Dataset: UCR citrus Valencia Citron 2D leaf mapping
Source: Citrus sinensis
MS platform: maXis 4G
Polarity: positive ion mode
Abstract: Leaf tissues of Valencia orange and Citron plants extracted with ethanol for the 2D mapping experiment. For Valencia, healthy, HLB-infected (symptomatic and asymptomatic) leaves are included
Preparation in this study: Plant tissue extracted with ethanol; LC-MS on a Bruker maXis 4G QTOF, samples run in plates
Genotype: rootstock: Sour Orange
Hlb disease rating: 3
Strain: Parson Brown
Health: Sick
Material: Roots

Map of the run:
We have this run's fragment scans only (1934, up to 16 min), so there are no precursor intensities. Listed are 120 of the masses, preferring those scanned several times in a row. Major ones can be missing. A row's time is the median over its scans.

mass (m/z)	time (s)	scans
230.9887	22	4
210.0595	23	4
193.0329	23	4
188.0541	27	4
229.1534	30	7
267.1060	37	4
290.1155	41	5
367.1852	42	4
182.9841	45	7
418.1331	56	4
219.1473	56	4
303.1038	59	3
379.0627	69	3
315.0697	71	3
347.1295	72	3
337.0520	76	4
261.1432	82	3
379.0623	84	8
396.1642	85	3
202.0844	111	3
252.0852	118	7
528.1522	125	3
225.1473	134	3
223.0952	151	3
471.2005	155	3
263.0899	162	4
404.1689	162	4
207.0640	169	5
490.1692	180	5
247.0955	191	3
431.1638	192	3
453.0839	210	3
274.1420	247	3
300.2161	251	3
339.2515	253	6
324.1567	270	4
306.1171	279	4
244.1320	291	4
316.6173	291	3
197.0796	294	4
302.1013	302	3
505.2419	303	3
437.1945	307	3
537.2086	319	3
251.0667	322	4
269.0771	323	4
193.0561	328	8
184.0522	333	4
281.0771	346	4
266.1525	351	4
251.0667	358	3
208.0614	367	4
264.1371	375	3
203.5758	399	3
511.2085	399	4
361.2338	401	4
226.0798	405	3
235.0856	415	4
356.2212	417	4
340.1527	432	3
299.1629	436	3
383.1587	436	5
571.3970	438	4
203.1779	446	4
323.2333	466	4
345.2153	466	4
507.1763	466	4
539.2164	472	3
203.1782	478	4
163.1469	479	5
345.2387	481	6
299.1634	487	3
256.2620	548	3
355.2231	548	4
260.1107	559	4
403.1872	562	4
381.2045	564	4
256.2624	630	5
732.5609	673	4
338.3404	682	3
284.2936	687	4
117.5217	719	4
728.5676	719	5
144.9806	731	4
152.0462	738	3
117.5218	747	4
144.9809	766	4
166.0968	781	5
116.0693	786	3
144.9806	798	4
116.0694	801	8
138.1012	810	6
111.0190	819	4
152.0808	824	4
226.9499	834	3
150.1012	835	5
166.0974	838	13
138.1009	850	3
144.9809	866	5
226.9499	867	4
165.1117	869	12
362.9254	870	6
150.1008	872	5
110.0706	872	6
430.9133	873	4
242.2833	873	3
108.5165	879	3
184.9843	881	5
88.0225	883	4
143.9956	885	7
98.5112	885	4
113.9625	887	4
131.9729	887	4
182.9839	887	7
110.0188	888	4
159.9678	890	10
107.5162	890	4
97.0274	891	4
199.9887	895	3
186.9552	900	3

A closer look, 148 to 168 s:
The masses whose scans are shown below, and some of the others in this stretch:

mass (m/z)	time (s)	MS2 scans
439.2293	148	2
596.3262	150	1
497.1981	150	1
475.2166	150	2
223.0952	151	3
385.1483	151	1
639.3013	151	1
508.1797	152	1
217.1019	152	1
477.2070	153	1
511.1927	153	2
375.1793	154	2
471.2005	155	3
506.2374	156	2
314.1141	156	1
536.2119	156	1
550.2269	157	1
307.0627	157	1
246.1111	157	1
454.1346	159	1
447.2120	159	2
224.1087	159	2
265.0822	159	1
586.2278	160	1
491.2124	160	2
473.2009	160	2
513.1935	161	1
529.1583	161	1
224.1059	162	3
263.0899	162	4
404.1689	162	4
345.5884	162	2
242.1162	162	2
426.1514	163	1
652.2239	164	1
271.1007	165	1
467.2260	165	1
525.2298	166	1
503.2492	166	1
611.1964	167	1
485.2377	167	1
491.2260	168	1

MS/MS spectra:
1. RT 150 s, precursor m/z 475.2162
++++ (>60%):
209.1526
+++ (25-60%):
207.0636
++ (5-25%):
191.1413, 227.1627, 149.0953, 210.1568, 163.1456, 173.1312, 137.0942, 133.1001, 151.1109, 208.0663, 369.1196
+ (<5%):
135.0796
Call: Likely formula C22H34O11 ([M+H]+, ion C22H35O11+).
Fragment ions:
  227.1627: C13H23O3+
  209.1526: C13H21O2+
  207.0636: C11H11O4+
  191.1413: C13H19O+
  173.1312: C13H17+
  151.1109: C10H15O+
  149.0953: C10H13O+
  137.0942: C9H13O+
  135.0796: C9H11O+
  133.1001: C10H13+

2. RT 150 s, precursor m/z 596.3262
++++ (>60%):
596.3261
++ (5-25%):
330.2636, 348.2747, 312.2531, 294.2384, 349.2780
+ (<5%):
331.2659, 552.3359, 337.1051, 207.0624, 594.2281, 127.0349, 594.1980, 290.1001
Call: Losses from the precursor: CO2 to 552.3359.

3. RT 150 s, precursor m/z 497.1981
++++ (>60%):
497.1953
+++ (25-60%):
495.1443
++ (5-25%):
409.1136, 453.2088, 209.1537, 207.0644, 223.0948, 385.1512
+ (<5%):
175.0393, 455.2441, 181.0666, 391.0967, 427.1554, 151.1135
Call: Appears at about the same time as scan 1, and together they fit one molecule, C22H34O11, as [M+H]+ there and [M+Na]+ here. The ion is then C22H34NaO11+.

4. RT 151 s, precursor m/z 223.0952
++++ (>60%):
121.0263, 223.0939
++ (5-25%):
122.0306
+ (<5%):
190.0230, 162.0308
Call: Likely formula C12H14O4 ([M+H]+, ion C12H15O4+). This scan alone may not settle the call.
Fragment ions:
  223.0939: C12H15O4+ precursor
  121.0263: C7H5O2+

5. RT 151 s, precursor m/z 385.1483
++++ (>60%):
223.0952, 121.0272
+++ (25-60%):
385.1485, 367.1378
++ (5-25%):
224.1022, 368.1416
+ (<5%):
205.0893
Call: Ion formula C18H25O9+; adduct and structure open.
Fragment ions:
  385.1485: C18H25O9+ precursor
  367.1378: C18H23O8+
  223.0952: C12H15O4+
  121.0272: C7H5O2+

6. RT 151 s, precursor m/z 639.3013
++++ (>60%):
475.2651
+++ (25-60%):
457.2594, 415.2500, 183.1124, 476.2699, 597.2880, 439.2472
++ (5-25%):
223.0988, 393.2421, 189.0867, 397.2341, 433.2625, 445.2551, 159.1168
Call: Losses from the precursor: C2H2O to 597.2880. By mass alone: 159.1168 C12H15+.

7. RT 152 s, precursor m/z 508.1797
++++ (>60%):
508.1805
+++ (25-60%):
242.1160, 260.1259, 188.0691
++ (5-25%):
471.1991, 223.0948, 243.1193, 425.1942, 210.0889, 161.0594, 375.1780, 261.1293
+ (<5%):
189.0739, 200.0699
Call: Likely formula C24H29NO11 ([M+H]+, ion C24H30NO11+).
Fragment ions:
  508.1805: C24H30NO11+ precursor
  375.1780: C21H27O6+
  260.1259: C15H18NO3+
  242.1160: C15H16NO2+
  223.0948: C12H15O4+
  210.0889: C14H12NO+
  200.0699: C12H10NO2+
  188.0691: C11H10NO2+
  161.0594: C10H9O2+

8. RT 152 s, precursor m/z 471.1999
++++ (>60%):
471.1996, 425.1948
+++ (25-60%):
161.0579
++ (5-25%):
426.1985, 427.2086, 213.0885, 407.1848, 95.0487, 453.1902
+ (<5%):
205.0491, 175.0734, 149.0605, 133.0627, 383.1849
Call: C26H30O8, [M+H]+: Limonin or an isomer (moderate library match). CC1(C)OC2CC(=O)OCC23C1CC(=O)C1(C)C3CCC2(C)C(c3ccoc3)OC(=O)C3OC321. Class: Lipids and lipid-like molecules / Prenol lipids.
Fragment ions:
  471.1996: C26H31O8+ precursor
  453.1902: C26H29O7+
  427.2086: C25H31O6+
  425.1948: C25H29O6+
  407.1848: C25H27O5+
  383.1849: C23H27O5+
  213.0885: C14H13O2+
  205.0491: C11H9O4+
  175.0734: C11H11O2+
  161.0579: C10H9O2+
  133.0627: C9H9O+
  95.0487: C6H7O+

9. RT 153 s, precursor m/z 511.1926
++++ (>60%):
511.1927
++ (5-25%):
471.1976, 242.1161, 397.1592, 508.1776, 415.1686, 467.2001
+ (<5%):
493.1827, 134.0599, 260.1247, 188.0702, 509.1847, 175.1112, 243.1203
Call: Tentative composition C26H32NaO9+. This scan alone may not settle the call.
Fragment ions:
  511.1927: C26H32NaO9+ precursor
  493.1827: C26H30NaO8+
  467.2001: C25H32NaO7+
  415.1686: C21H28NaO7+
  175.1112: C12H15O+

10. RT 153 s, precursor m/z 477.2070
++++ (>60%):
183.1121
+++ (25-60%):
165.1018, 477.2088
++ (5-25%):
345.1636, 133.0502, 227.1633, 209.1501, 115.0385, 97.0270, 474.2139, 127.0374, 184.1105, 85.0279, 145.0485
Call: Tentative formulas, best first: C20H33N2O11+, score 0.08. Losses from the precursor: C5H8O4 to 345.1636. By mass alone: 115.0385 C5H7O3+, 85.0279 C4H5O2+.

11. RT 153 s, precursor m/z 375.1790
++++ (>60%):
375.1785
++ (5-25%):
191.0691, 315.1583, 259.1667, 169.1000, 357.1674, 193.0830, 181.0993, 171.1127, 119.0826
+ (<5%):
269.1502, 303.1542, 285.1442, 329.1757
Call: [M+H]+ of C21H26O6; best candidate, uncertain: COC1=C(C)C2=CC(=O)OC3CC4C(C)CC(O)C(=O)C4(C)C(C1=O)C23C.

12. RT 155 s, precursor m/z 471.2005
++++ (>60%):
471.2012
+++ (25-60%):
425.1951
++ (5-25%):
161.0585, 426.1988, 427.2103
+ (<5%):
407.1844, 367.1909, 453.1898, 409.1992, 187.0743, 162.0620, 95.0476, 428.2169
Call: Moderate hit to Limonin, CC1(C)OC2CC(=O)OCC23C1CC(=O)C1(C)C3CCC2(C)C(c3ccoc3)OC(=O)C3OC321; C26H30O8 as [M+H]+. The formula is firmer than the structure. Class: Lipids and lipid-like molecules / Prenol lipids.
Fragment ions:
  471.2012: C26H31O8+ precursor
  453.1898: C26H29O7+
  427.2103: C25H31O6+
  425.1951: C25H29O6+
  409.1992: C25H29O5+
  407.1844: C25H27O5+
  187.0743: C12H11O2+
  161.0585: C10H9O2+
  95.0476: C6H7O+

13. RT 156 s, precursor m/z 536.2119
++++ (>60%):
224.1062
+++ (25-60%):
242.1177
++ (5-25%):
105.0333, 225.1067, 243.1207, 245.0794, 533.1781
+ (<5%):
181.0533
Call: Tentative composition C26H34NO11+.
Fragment ions:
  245.0794: C14H13O4+
  242.1177: C15H16NO2+
  224.1062: C15H14NO+
  105.0333: C7H5O+

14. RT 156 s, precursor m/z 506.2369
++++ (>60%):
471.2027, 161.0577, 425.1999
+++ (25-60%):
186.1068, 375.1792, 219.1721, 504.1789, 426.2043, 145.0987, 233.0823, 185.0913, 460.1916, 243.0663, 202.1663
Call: Tentative composition C26H36NO9+. This scan alone may not settle the call.

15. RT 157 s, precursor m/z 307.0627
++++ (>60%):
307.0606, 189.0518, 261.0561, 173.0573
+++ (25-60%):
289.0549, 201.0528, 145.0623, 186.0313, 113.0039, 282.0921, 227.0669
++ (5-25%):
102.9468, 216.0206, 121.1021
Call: Ion formula C15H15O5S+; adduct and structure open. This scan alone may not settle the call.

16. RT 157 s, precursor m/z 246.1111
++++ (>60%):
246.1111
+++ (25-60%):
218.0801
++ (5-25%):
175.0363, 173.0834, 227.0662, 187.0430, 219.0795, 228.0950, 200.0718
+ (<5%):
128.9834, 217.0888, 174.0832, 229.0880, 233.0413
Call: Ion formula C14H16NO3+; adduct and structure open.
Fragment ions:
  246.1111: C14H16NO3+ precursor
  218.0801: C12H12NO3+
  173.0834: C11H11NO+•

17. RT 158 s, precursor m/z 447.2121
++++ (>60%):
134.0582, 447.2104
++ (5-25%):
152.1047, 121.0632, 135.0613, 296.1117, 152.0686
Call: Likely formula C23H30N2O7 ([M+H]+, ion C23H31N2O7+). Class: Benzene and substituted derivatives.
Fragment ions:
  447.2104: C23H31N2O7+ precursor
  296.1117: C14H18NO6+
  152.1047: C9H14NO+
  152.0686: C8H10NO2+
  134.0582: C8H8NO+
  121.0632: C8H9O+
Chance of each structure for C23H30N2O7 [M+H]+:
  CNCCc1ccc(OC2OC(COC(=O)c3ccccc3NC)C(O)C(O)C2O)cc1 (in silico): 0.18
  something else: 0.82

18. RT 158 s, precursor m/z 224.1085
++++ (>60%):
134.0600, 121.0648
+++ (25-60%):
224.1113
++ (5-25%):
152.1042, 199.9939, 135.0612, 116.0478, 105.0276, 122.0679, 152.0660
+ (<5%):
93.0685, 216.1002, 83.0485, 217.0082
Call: Likely formula C12H17NOS ([M+H]+, ion C12H18NOS+). This scan alone may not settle the call.
Fragment ions:
  224.1113: C12H18NOS+ precursor
  134.0600: C8H8NO+
  121.0648: C8H9O+
  116.0478: C8H6N+
  93.0685: C7H9+
  83.0485: C5H7O+

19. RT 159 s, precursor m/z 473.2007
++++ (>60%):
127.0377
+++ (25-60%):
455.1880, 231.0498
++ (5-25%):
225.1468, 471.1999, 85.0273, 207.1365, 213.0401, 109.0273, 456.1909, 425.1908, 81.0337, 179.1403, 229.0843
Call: Ion formula C22H33O11+; adduct and structure open.
Fragment ions:
  455.1880: C22H31O10+
  231.0498: C9H11O7+
  229.0843: C14H13O3+
  225.1468: C13H21O3+
  207.1365: C13H19O2+
  127.0377: C6H7O3+
  109.0273: C6H5O2+
  85.0273: C4H5O2+
  81.0337: C5H5O+

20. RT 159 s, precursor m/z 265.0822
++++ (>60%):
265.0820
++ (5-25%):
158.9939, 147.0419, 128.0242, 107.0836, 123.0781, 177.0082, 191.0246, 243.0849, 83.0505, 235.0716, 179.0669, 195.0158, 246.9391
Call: Ion formula C15H14NaO3+; adduct and structure open. Another ion of the same compound would help confirm this.

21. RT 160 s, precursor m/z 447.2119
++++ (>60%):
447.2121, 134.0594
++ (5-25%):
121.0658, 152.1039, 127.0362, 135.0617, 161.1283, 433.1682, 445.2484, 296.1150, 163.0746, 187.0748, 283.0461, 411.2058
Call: Elutes with scan 18, and together they fit one molecule, C12H17NOS, as [M+H]+ there and [2M+H]+ here. Going by this scan only: Likely formula C23H30N2O7 ([M+H]+, ion C23H31N2O7+). Class: Benzene and substituted derivatives. This scan alone may not settle the call.
Fragment ions:
  447.2121: C23H31N2O7+ precursor
  187.0748: C12H11O2+
  163.0746: C10H11O2+
  161.1283: C7H17N2O2+
  134.0594: C8H8NO+
Chance of each structure for C23H30N2O7 [M+H]+:
  CNCCc1ccc(OC2OC(COC(=O)c3ccccc3NC)C(O)C(O)C2O)cc1 (in silico): 0.16
  something else: 0.84

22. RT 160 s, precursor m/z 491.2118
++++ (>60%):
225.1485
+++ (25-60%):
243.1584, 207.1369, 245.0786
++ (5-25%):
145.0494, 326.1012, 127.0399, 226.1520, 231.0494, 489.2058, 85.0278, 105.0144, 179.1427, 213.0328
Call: Likely formula C22H34O12 ([M+H]+, ion C22H35O12+).
Fragment ions:
  245.0786: C14H13O4+
  243.1584: C13H23O4+
  231.0494: C9H11O7+
  225.1485: C13H21O3+
  207.1369: C13H19O2+
  179.1427: C12H19O+
  145.0494: C6H9O4+
  85.0278: C4H5O2+

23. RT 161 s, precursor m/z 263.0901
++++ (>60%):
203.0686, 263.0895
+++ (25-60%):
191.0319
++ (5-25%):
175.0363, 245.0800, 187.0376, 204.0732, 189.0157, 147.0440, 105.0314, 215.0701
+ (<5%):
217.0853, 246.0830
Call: Ion formula C14H15O5+; adduct and structure open.
Fragment ions:
  263.0895: C14H15O5+ precursor
  245.0800: C14H13O4+
  217.0853: C13H13O3+
  215.0701: C13H11O3+
  203.0686: C12H11O3+
  191.0319: C10H7O4+
  187.0376: C11H7O3+
  147.0440: C9H7O2+

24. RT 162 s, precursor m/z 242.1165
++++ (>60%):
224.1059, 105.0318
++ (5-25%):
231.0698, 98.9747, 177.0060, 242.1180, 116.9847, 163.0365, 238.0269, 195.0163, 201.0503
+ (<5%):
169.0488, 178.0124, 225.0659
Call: Likely formula C15H15NO2 ([M+H]+, ion C15H16NO2+). Class: Benzene and substituted derivatives.
Fragment ions:
  242.1180: C15H16NO2+ precursor
  224.1059: C15H14NO+
  105.0318: C7H5O+
Chance of each structure for C15H15NO2 [M+H]+:
  Mefenamic acid, Cc1cccc(Nc2ccccc2C(=O)O)c1C: 0.25
  N-(2-hydroxy-3,6-dimethylphenyl)benzamide, Cc1ccc(C)c(NC(=O)c2ccccc2)c1O: 0.06
  1-[(2R)-2-benzoyl-1,2-dihydropyridin-6-yl]propan-2-one, CC(=O)CC1=CC=CC(C(=O)c2ccccc2)N1: 0.05
  something else: 0.64

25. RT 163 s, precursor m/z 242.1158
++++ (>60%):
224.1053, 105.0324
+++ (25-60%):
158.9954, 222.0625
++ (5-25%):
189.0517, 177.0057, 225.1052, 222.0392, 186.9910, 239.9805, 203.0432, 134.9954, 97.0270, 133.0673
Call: Likely formula C15H15NO2 ([M+H]+, ion C15H16NO2+).
Fragment ions:
  224.1053: C15H14NO+
  105.0324: C7H5O+
  97.0270: C5H5O2+
Chance of each structure for C15H15NO2 [M+H]+:
  Mefenamic acid, Cc1cccc(Nc2ccccc2C(=O)O)c1C: 0.25
  Benzamide, N-[(2S)-2-hydroxy-2-phenylethyl]-, O=C(NCC(O)c1ccccc1)c1ccccc1: 0.03
  something else: 0.72

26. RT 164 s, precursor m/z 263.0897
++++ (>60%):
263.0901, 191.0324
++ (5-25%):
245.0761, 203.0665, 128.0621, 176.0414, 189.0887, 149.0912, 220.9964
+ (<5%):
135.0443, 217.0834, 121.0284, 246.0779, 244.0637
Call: Ion formula C14H15O5+; adduct and structure open. Class: Coumarins and derivatives.
Fragment ions:
  263.0901: C14H15O5+ precursor
  217.0834: C13H13O3+
  191.0324: C10H7O4+
  189.0887: C12H13O2+
  135.0443: C8H7O2+
  128.0621: C10H8+•
  121.0284: C7H5O2+
Chance of each structure for C14H14O5 [M+H]+:
  Khellactone, CC1(C)Oc2ccc3ccc(=O)oc3c2C(O)C1O: 0.11
  CC1(C)Oc2c(ccc3ccc(=O)oc23)C(O)C1O: 0.07
  Rutaretin, CC(C)(O)C1Cc2cc3ccc(=O)oc3c(O)c2O1: 0.06
  something else: 0.76

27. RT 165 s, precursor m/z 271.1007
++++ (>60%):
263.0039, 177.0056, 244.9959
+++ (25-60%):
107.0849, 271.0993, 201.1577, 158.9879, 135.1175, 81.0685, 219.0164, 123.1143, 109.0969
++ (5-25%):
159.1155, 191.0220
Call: By mass alone: 107.0849 C8H11+.

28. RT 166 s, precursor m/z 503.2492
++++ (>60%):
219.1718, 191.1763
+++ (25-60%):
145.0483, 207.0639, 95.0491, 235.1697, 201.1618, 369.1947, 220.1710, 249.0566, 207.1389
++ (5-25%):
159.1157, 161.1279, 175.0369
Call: By mass alone: 159.1157 C12H15+, 95.0491 C6H7O+.

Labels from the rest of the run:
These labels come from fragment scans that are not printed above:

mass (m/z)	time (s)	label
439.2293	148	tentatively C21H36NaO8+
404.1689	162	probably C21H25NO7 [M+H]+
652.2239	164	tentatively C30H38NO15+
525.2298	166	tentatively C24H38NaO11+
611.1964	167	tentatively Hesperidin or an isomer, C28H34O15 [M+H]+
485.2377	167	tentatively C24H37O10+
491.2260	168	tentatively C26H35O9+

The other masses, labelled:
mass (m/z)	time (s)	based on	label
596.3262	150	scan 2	not assigned
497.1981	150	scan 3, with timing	probably [M+Na]+ of the molecule that gives 475.2166 (C22H34O11)
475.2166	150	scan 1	probably C22H34O11 [M+H]+
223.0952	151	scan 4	probably C12H14O4 [M+H]+
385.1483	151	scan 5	C18H25O9+
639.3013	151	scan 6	not assigned
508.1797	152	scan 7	probably C24H29NO11 [M+H]+
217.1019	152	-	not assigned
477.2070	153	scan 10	not assigned
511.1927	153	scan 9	tentatively C26H32NaO9+
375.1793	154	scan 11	tentatively COC1=C(C)C2=CC(=O)OC3CC4C(C)CC(O)C(=O)C4(C)C(C1=O)C23C, C21H26O6 [M+H]+
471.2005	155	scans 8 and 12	tentatively Limonin or an isomer, C26H30O8 [M+H]+
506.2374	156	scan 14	tentatively C26H36NO9+
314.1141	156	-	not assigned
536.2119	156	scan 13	tentatively C26H34NO11+
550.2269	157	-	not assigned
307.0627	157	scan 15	probably C15H15O5S+
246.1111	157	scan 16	C14H16NO3+
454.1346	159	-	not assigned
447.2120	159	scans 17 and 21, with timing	probably C23H30N2O7 [M+H]+, though it may just be [2M+H]+ of the molecule that gives 224.1087 (C12H17NOS)
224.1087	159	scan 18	probably C12H17NOS [M+H]+
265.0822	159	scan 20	probably C15H14NaO3+
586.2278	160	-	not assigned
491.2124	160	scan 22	probably C22H34O12 [M+H]+
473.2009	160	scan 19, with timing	probably [M+H-H2O]+ of the molecule that gives 491.2124 (C22H34O12)
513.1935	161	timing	probably [M+Na]+ of the molecule that gives 491.2124 (C22H34O12)
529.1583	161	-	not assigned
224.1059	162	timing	probably [M+H-H2O]+ of the molecule that gives 242.1162 (C15H15NO2)
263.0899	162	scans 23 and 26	C14H15O5+
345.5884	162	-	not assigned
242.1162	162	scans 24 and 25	probably C15H15NO2 [M+H]+
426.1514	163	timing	probably [M+Na]+ of the molecule that gives 404.1689 (C21H25NO7)
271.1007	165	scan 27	not assigned
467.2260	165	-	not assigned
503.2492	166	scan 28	not assigned

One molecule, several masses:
- At 150 s, 2 masses probably come from one molecule, C22H34O11: 475.2166 [M+H]+ and 497.1981 [M+Na]+.
- At 160 s, 3 masses probably come from one molecule, C22H34O12: 491.2124 [M+H]+, 513.1935 [M+Na]+ and 473.2009 [M+H-H2O]+.
- At 162 s, 2 masses probably come from one molecule, C21H25NO7: 404.1689 [M+H]+ and 426.1514 [M+Na]+.
- At 162 s, 2 masses probably come from one molecule, C15H15NO2: 242.1162 [M+H]+ and 224.1059 [M+H-H2O]+.